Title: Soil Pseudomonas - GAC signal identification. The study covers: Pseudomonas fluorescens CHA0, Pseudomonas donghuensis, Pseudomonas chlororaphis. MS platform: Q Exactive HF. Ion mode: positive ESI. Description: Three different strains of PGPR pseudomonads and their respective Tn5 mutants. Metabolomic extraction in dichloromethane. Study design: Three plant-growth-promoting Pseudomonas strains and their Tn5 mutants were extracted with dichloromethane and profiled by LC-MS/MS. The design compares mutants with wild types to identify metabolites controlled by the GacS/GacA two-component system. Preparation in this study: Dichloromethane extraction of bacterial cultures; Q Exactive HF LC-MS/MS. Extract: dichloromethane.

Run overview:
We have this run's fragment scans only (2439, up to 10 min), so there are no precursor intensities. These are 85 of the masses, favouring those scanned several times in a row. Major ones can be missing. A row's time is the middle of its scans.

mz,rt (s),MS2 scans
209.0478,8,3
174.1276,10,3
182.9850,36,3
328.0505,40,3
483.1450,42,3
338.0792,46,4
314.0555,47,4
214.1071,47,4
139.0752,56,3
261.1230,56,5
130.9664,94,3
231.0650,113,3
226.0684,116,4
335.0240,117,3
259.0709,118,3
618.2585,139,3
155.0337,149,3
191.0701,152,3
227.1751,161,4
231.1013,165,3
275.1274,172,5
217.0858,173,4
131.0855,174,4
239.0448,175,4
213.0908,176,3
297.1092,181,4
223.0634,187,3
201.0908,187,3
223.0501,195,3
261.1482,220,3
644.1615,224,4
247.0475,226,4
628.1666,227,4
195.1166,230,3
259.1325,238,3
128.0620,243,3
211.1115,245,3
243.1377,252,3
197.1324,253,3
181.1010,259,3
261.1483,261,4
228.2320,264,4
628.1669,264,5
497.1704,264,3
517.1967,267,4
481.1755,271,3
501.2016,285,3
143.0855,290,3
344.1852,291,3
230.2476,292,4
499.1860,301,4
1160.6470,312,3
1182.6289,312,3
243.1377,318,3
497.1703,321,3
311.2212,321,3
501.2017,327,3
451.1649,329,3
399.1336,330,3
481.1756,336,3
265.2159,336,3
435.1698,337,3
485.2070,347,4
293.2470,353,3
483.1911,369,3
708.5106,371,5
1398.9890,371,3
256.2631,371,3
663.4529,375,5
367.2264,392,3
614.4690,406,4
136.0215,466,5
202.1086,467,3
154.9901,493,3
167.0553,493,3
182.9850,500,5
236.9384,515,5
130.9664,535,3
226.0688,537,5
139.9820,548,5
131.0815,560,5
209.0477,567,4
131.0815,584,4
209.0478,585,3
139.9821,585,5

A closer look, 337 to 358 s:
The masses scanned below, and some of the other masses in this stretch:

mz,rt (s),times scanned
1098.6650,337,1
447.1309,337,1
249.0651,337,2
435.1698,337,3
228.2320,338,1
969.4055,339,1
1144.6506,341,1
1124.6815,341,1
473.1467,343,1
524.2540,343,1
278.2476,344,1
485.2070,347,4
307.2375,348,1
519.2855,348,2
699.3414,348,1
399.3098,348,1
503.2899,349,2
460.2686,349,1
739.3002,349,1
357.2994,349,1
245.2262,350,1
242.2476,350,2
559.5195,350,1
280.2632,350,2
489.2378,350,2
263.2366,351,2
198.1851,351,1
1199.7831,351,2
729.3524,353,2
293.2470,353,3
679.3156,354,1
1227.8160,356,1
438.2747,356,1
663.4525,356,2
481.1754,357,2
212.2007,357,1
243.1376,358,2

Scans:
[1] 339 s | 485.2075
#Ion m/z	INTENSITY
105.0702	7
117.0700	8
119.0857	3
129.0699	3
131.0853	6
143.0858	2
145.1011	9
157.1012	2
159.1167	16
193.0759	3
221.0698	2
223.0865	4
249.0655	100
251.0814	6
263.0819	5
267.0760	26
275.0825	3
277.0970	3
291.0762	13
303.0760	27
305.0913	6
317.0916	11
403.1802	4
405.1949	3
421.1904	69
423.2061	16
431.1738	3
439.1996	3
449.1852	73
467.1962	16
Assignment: C29H29N2O5+; most likely C29H28N2O5 as [M+H]+. No structure assigned.
Peaks: m/z 105.0702 C8H9+; m/z 117.0700 C9H9+; m/z 131.0853 C10H11+; m/z 145.1011 C11H13+; m/z 159.1167 C12H15+; m/z 223.0865 C14H11N2O+; m/z 249.0655 C15H9N2O2+; m/z 251.0814 C15H11N2O2+; m/z 263.0819 C16H11N2O2+; m/z 267.0760 C15H11N2O3+; m/z 291.0762 C17H11N2O3+; m/z 303.0760 C18H11N2O3+; m/z 317.0916 C19H13N2O3+; m/z 403.1802 C28H23N2O+; m/z 421.1904 C28H25N2O2+ loss of CH2O2 + H2O; m/z 423.2061 C28H27N2O2+ loss of CH2O3; m/z 449.1852 C29H25N2O3+ loss of 2 H2O; m/z 467.1962 C29H27N2O4+ loss of H2O

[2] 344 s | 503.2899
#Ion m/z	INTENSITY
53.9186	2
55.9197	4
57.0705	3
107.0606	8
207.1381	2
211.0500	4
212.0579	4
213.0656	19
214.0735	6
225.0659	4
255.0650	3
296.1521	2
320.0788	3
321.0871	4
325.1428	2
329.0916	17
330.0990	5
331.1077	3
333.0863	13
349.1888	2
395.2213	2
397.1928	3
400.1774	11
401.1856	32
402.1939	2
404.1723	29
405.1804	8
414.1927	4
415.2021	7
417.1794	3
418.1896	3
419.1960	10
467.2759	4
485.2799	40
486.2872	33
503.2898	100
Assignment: Tentative composition C31H39N2O4+.
Peaks: m/z 57.0705 C4H9+; m/z 107.0606 C6H7N2+; m/z 207.1381 C13H19O2+; m/z 211.0500 C12H7N2O2+; m/z 212.0579 C12H8N2O2+•; m/z 213.0656 C12H9N2O2+; m/z 214.0735 C12H10N2O2+•; m/z 225.0659 C13H9N2O2+; m/z 255.0650 C15H11O4+; m/z 321.0871 C18H13N2O4+; m/z 325.1428 C20H21O4+; m/z 331.1077 C20H15N2O3+; m/z 400.1774 C25H24N2O3+•; m/z 401.1856 C25H25N2O3+; m/z 404.1723 C24H24N2O4+•; m/z 405.1804 C24H25N2O4+ loss of C7H14; m/z 415.2021 C26H27N2O3+ loss of C5H12O; m/z 419.1960 C25H27N2O4+ loss of C6H12; m/z 485.2799 C31H37N2O3+ loss of H2O; m/z 486.2872 C31H38N2O3+•; m/z 503.2898 precursor

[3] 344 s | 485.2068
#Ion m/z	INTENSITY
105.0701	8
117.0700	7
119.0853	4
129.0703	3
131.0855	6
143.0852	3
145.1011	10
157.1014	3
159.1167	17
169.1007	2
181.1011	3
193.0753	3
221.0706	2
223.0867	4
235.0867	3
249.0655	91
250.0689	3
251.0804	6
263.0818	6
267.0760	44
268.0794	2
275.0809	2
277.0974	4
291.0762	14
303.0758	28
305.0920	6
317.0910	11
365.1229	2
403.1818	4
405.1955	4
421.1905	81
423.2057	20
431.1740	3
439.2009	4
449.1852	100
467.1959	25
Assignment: C29H29N2O5+; most likely C29H28N2O5 as [M+H]+. No structure assigned.
Peaks: m/z 105.0701 C8H9+; m/z 117.0700 C9H9+; m/z 131.0855 C10H11+; m/z 145.1011 C11H13+; m/z 159.1167 C12H15+; m/z 223.0867 C14H11N2O+; m/z 249.0655 C15H9N2O2+; m/z 263.0818 C16H11N2O2+; m/z 267.0760 C15H11N2O3+; m/z 291.0762 C17H11N2O3+; m/z 303.0758 C18H11N2O3+; m/z 305.0920 C18H13N2O3+; m/z 403.1818 C28H23N2O+; m/z 421.1905 C28H25N2O2+ loss of CH2O2 + H2O; m/z 439.2009 C28H27N2O3+ loss of CH2O2; m/z 449.1852 C29H25N2O3+ loss of 2 H2O; m/z 467.1959 C29H27N2O4+ loss of H2O

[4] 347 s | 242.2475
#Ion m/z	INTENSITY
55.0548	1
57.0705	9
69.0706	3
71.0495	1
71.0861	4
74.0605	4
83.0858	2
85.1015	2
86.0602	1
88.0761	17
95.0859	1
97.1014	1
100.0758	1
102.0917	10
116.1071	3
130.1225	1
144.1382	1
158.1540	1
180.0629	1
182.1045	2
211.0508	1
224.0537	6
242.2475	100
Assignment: [M+H]+ of C15H31NO; a weak lead is Pentadecanamide, CCCCCCCCCCCCCCC(N)=O or something close to it.
Peaks: m/z 55.0548 C4H7+; m/z 57.0705 C4H9+; m/z 69.0706 C5H9+; m/z 71.0495 C4H7O+; m/z 71.0861 C5H11+; m/z 74.0605 C3H8NO+; m/z 83.0858 C6H11+; m/z 85.1015 C6H13+; m/z 88.0761 C4H10NO+; m/z 100.0758 C5H10NO+; m/z 102.0917 C5H12NO+; m/z 116.1071 C6H14NO+; m/z 130.1225 C7H16NO+; m/z 144.1382 C8H18NO+ loss of C7H14; m/z 242.2475 precursor
Candidates for C15H31NO [M+H]+, with the chance of each: Pentadecanamide, CCCCCCCCCCCCCCC(N)=O (29%); none of these (71%)

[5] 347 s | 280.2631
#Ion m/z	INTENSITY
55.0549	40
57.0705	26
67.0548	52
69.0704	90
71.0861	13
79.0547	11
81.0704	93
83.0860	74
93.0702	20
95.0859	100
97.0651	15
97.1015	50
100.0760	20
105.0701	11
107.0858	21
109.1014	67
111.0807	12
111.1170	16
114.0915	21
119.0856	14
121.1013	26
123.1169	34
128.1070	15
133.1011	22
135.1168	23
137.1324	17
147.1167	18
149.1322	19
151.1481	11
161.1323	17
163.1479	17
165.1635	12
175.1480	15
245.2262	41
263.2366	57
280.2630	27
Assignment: Tentatively the lipid FA 18:2 amide (C18H33NO, [M+H]+).
Peaks: m/z 55.0549 C4H7+; m/z 57.0705 C4H9+; m/z 67.0548 C5H7+; m/z 69.0704 C5H9+; m/z 71.0861 C5H11+; m/z 79.0547 C6H7+; m/z 81.0704 C6H9+; m/z 83.0860 C6H11+; m/z 93.0702 C7H9+; m/z 95.0859 C7H11+; m/z 97.0651 C6H9O+; m/z 97.1015 C7H13+; m/z 100.0760 C5H10NO+; m/z 105.0701 C8H9+; m/z 107.0858 C8H11+; m/z 109.1014 C8H13+; m/z 111.0807 C7H11O+; m/z 111.1170 C8H15+; m/z 114.0915 C6H12NO+; m/z 119.0856 C9H11+; m/z 121.1013 C9H13+; m/z 123.1169 C9H15+; m/z 128.1070 C7H14NO+; m/z 133.1011 C10H13+; m/z 135.1168 C10H15+; m/z 137.1324 C10H17+; m/z 147.1167 C11H15+; m/z 149.1322 C11H17+; m/z 151.1481 C11H19+; m/z 163.1479 C12H19+; m/z 165.1635 C12H21+; m/z 245.2262 C18H29+ loss of H2O + NH3; m/z 263.2366 C18H31O+ loss of NH3; m/z 280.2630 precursor

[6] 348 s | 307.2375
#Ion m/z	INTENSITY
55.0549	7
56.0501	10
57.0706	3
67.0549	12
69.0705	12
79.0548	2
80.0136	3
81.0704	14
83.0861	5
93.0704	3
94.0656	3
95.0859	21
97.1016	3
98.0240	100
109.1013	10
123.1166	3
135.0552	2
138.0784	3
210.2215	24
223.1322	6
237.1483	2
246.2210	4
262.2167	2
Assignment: Formula candidates: C18H31N2O2+ 0.88. Top candidate: [M+H]+ of C18H30N2O2. Assuming C18H31N2O2+: fragment formulas: 246.2210 C17H28N+, 210.2215 C14H28N+, 109.1013 C8H13+, 98.0240 C4H4NO2+, 95.0859 C7H11+, 83.0861 C6H11+, 81.0704 C6H9+, 69.0705 C5H9+, 67.0549 C5H7+, 56.0501 C3H6N+, 55.0549 C4H7+.

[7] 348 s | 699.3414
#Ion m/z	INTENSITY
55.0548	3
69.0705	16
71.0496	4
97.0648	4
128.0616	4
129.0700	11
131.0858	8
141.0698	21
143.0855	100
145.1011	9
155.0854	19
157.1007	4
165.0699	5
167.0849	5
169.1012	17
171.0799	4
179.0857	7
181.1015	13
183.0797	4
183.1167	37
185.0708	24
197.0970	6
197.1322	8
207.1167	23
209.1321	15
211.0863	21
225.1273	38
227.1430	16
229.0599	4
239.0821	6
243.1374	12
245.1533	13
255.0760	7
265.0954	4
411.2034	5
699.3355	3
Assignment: Formula candidates: C36H51N4O8S+ 0.14; C44H47N2O6+ 0.13. Fragments with one fitting formula: 169.1012 C13H13+, 155.0854 C12H11+, 145.1011 C11H13+, 143.0855 C11H11+, 141.0698 C11H9+, 131.0858 C10H11+, 129.0700 C10H9+.

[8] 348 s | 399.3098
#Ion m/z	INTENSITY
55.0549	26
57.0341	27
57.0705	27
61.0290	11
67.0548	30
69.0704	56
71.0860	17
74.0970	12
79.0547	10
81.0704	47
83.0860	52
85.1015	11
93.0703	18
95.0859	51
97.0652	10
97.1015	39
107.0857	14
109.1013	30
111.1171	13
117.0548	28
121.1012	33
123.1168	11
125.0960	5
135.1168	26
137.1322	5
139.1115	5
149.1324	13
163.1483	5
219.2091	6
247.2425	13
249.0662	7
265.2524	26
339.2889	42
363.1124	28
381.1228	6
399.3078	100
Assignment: Mass differences fit C2H4O2 to 339.2889. Fragments with one fitting formula: 163.1483 C12H19+, 149.1324 C11H17+, 139.1115 C9H15O+, 137.1322 C10H17+, 135.1168 C10H15+, 125.0960 C8H13O+, 123.1168 C9H15+, 121.1012 C9H13+, 117.0548 C5H9O3+, 111.1171 C8H15+, 109.1013 C8H13+, 107.0857 C8H11+, 97.1015 C7H13+, 97.0652 C6H9O+, 95.0859 C7H11+, 93.0703 C7H9+, 85.1015 C6H13+, 83.0860 C6H11+, 81.0704 C6H9+, 79.0547 C6H7+, 71.0860 C5H11+.

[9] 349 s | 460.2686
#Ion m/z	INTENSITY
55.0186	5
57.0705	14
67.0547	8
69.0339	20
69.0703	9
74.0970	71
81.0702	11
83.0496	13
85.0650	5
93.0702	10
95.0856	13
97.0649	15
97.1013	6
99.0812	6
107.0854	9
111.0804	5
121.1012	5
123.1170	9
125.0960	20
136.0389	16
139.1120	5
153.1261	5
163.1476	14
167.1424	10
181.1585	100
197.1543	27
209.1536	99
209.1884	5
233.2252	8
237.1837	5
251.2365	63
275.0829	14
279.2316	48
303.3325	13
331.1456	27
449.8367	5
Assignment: Fragments with one fitting formula: 139.1120 C9H15O+, 125.0960 C8H13O+, 123.1170 C9H15+, 121.1012 C9H13+, 107.0854 C8H11+, 97.1013 C7H13+, 97.0649 C6H9O+, 95.0856 C7H11+, 93.0702 C7H9+, 83.0496 C5H7O+, 81.0702 C6H9+, 69.0703 C5H9+, 69.0339 C4H5O+, 67.0547 C5H7+.

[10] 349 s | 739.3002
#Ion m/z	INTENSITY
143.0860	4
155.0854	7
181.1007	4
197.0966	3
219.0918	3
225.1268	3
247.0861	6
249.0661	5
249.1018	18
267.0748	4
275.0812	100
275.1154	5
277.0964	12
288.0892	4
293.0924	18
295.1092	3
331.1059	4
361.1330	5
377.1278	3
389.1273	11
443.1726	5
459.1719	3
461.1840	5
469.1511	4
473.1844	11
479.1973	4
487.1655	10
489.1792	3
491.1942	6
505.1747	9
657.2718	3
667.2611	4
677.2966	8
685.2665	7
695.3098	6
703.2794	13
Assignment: Mass differences fit 2 H2O to 703.2794. Fragments with one fitting formula: 155.0854 C12H11+.

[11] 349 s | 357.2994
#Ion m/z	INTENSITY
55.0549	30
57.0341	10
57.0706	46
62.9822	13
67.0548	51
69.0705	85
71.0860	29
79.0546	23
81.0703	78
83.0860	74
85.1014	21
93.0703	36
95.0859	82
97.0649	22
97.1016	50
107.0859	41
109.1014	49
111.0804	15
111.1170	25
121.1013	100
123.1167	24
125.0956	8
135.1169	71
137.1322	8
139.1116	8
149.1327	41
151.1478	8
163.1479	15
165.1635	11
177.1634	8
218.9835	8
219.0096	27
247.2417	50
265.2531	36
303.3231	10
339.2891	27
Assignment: Tentatively the lipid MG 18:1 (C21H40O4, [M+H]+).
Peaks: m/z 55.0549 C4H7+; m/z 57.0341 C3H5O+; m/z 57.0706 C4H9+; m/z 67.0548 C5H7+; m/z 69.0705 C5H9+; m/z 71.0860 C5H11+; m/z 79.0546 C6H7+; m/z 81.0703 C6H9+; m/z 83.0860 C6H11+; m/z 85.1014 C6H13+; m/z 93.0703 C7H9+; m/z 95.0859 C7H11+; m/z 97.0649 C6H9O+; m/z 97.1016 C7H13+; m/z 107.0859 C8H11+; m/z 109.1014 C8H13+; m/z 111.0804 C7H11O+; m/z 111.1170 C8H15+; m/z 121.1013 C9H13+; m/z 123.1167 C9H15+; m/z 125.0956 C8H13O+; m/z 135.1169 C10H15+; m/z 137.1322 C10H17+; m/z 139.1116 C9H15O+; m/z 149.1327 C11H17+; m/z 151.1478 C11H19+; m/z 163.1479 C12H19+; m/z 165.1635 C12H21+; m/z 177.1634 C13H21+; m/z 247.2417 C18H31+; m/z 265.2531 C18H33O+ loss of C3H8O3; m/z 339.2891 C21H39O3+ loss of H2O

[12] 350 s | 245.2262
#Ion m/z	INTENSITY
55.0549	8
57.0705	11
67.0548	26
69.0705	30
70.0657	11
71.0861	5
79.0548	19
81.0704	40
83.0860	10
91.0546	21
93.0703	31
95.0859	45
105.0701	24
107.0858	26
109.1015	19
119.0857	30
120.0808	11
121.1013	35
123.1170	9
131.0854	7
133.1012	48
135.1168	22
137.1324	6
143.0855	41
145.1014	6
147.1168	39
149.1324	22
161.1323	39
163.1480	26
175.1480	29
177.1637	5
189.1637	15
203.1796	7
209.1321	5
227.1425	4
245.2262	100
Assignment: Mass differences fit C3H6 to 203.1796, C4H8 to 189.1637, C5H8 to 177.1637. Fragments with one fitting formula: 163.1480 C12H19+, 161.1323 C12H17+, 149.1324 C11H17+, 147.1168 C11H15+, 145.1014 C11H13+, 137.1324 C10H17+, 135.1168 C10H15+, 133.1012 C10H13+, 131.0854 C10H11+, 123.1170 C9H15+, 121.1013 C9H13+, 119.0857 C9H11+, 109.1015 C8H13+, 107.0858 C8H11+, 105.0701 C8H9+, 95.0859 C7H11+, 93.0703 C7H9+, 91.0546 C7H7+, 83.0860 C6H11+, 81.0704 C6H9+, 79.0548 C6H7+. Possible markers: 91.0546 (benzyl or tropylium).

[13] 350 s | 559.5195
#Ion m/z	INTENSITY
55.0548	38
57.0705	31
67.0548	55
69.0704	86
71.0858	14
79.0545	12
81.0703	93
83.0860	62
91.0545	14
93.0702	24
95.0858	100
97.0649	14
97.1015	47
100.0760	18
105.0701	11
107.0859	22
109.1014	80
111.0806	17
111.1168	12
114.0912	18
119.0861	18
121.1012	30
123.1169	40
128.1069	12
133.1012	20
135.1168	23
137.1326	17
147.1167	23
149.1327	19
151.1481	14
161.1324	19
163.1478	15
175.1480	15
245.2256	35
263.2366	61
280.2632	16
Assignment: Elutes with scan 5, and together they fit one molecule, C18H33NO, as [M+H]+ there and [2M+H]+ here. That would make the ion C36H67N2O2+.
Peaks: m/z 55.0548 C4H7+; m/z 57.0705 C4H9+; m/z 67.0548 C5H7+; m/z 69.0704 C5H9+; m/z 71.0858 C5H11+; m/z 79.0545 C6H7+; m/z 81.0703 C6H9+; m/z 83.0860 C6H11+; m/z 91.0545 C7H7+; m/z 93.0702 C7H9+; m/z 95.0858 C7H11+; m/z 97.0649 C6H9O+; m/z 97.1015 C7H13+; m/z 100.0760 C5H10NO+; m/z 105.0701 C8H9+; m/z 107.0859 C8H11+; m/z 109.1014 C8H13+; m/z 111.0806 C7H11O+; m/z 111.1168 C8H15+; m/z 114.0912 C6H12NO+; m/z 119.0861 C9H11+; m/z 121.1012 C9H13+; m/z 123.1169 C9H15+; m/z 128.1069 C7H14NO+; m/z 133.1012 C10H13+; m/z 135.1168 C10H15+; m/z 137.1326 C10H17+; m/z 147.1167 C11H15+; m/z 149.1327 C11H17+; m/z 151.1481 C11H19+; m/z 161.1324 C12H17+; m/z 163.1478 C12H19+; m/z 175.1480 C13H19+; m/z 263.2366 C18H31O+; m/z 280.2632 C18H34NO+

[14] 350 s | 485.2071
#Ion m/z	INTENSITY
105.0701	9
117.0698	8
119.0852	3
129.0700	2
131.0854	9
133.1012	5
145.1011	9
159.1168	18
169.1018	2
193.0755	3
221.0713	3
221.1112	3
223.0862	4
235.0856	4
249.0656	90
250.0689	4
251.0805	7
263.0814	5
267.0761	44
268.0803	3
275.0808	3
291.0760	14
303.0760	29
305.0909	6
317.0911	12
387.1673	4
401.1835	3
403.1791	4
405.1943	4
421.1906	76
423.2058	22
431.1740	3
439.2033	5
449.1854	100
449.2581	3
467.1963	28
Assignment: C29H29N2O5+; most likely C29H28N2O5 as [M+H]+. No structure assigned. Class: Diazanaphthalenes.
Peaks: m/z 105.0701 C8H9+; m/z 117.0698 C9H9+; m/z 131.0854 C10H11+; m/z 133.1012 C10H13+; m/z 145.1011 C11H13+; m/z 159.1168 C12H15+; m/z 223.0862 C14H11N2O+; m/z 249.0656 C15H9N2O2+; m/z 263.0814 C16H11N2O2+; m/z 267.0761 C15H11N2O3+; m/z 291.0760 C17H11N2O3+; m/z 303.0760 C18H11N2O3+; m/z 421.1906 C28H25N2O2+ loss of CH2O2 + H2O; m/z 439.2033 C28H27N2O3+ loss of CH2O2; m/z 449.1854 C29H25N2O3+ loss of 2 H2O; m/z 467.1963 C29H27N2O4+ loss of H2O

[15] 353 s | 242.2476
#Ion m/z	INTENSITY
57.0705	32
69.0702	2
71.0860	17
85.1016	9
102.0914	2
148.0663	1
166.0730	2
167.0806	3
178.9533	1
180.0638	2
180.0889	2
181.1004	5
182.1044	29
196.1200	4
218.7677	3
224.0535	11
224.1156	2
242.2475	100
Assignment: Tentative composition C15H32NO+.
Peaks: m/z 57.0705 C4H9+; m/z 69.0702 C5H9+; m/z 71.0860 C5H11+; m/z 85.1016 C6H13+; m/z 102.0914 C5H12NO+; m/z 242.2475 precursor

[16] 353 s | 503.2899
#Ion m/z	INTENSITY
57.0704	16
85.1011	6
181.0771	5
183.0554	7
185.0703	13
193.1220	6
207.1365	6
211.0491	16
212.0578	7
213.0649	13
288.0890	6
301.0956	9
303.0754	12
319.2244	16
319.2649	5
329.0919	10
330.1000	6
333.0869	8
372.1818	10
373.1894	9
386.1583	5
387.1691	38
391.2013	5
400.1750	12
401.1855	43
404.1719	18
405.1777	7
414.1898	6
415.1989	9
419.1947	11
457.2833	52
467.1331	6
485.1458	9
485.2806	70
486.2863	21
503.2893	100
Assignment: Mass differences fit H2O to 485.2806. Fragments with one fitting formula: 85.1011 C6H13+, 57.0704 C4H9+.

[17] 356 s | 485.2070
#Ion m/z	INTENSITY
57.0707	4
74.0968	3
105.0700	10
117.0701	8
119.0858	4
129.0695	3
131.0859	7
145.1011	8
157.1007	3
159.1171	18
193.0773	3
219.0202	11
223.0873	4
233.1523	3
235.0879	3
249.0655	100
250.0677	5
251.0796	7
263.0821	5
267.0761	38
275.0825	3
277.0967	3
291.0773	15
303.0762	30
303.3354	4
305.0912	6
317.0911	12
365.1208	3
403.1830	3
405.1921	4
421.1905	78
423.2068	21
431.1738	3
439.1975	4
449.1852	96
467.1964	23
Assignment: C29H29N2O5+; most likely C29H28N2O5 as [M+H]+. No structure assigned.
Peaks: m/z 57.0707 C4H9+; m/z 105.0700 C8H9+; m/z 117.0701 C9H9+; m/z 131.0859 C10H11+; m/z 145.1011 C11H13+; m/z 159.1171 C12H15+; m/z 223.0873 C14H11N2O+; m/z 249.0655 C15H9N2O2+; m/z 263.0821 C16H11N2O2+; m/z 267.0761 C15H11N2O3+; m/z 291.0773 C17H11N2O3+; m/z 303.0762 C18H11N2O3+; m/z 421.1905 C28H25N2O2+ loss of CH2O2 + H2O; m/z 423.2068 C28H27N2O2+ loss of CH2O3; m/z 449.1852 C29H25N2O3+ loss of 2 H2O; m/z 467.1964 C29H27N2O4+ loss of H2O

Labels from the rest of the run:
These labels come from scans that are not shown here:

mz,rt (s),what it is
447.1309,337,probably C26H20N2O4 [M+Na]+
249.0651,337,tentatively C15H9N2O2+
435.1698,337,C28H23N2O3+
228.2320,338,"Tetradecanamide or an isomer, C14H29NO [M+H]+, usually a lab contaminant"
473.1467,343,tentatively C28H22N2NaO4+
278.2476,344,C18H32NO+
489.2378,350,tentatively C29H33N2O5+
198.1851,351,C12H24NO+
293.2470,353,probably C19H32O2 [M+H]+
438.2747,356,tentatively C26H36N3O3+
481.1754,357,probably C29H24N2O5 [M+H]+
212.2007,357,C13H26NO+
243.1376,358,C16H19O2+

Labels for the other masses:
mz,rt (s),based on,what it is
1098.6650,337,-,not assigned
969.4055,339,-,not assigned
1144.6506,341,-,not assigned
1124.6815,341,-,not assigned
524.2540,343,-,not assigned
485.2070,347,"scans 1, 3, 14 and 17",probably C29H28N2O5 [M+H]+
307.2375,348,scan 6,not assigned
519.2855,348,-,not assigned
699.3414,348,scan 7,not assigned
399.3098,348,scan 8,not assigned
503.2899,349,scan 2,tentatively C31H39N2O4+
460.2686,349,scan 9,not assigned
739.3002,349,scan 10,not assigned
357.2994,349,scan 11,"tentatively MG 18:1, C21H40O4 [M+H]+"
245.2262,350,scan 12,not assigned
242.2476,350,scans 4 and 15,"tentatively Pentadecanamide or an isomer, C15H31NO [M+H]+"
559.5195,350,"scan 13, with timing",probably [2M+H]+ of the molecule that gives 280.2632 (tentatively FA 18:2 amide)
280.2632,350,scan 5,"tentatively FA 18:2 amide, C18H33NO [M+H]+"
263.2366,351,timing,probably [M+H-NH3]+ of the molecule that gives 280.2632 (tentatively FA 18:2 amide)
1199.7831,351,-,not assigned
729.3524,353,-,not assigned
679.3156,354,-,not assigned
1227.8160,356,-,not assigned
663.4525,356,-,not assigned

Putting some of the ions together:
- At 350 s, 3 masses probably come from one molecule, tentatively FA 18:2 amide (C18H33NO): 280.2632 [M+H]+, 559.5195 [2M+H]+ and 263.2366 [M+H-NH3]+.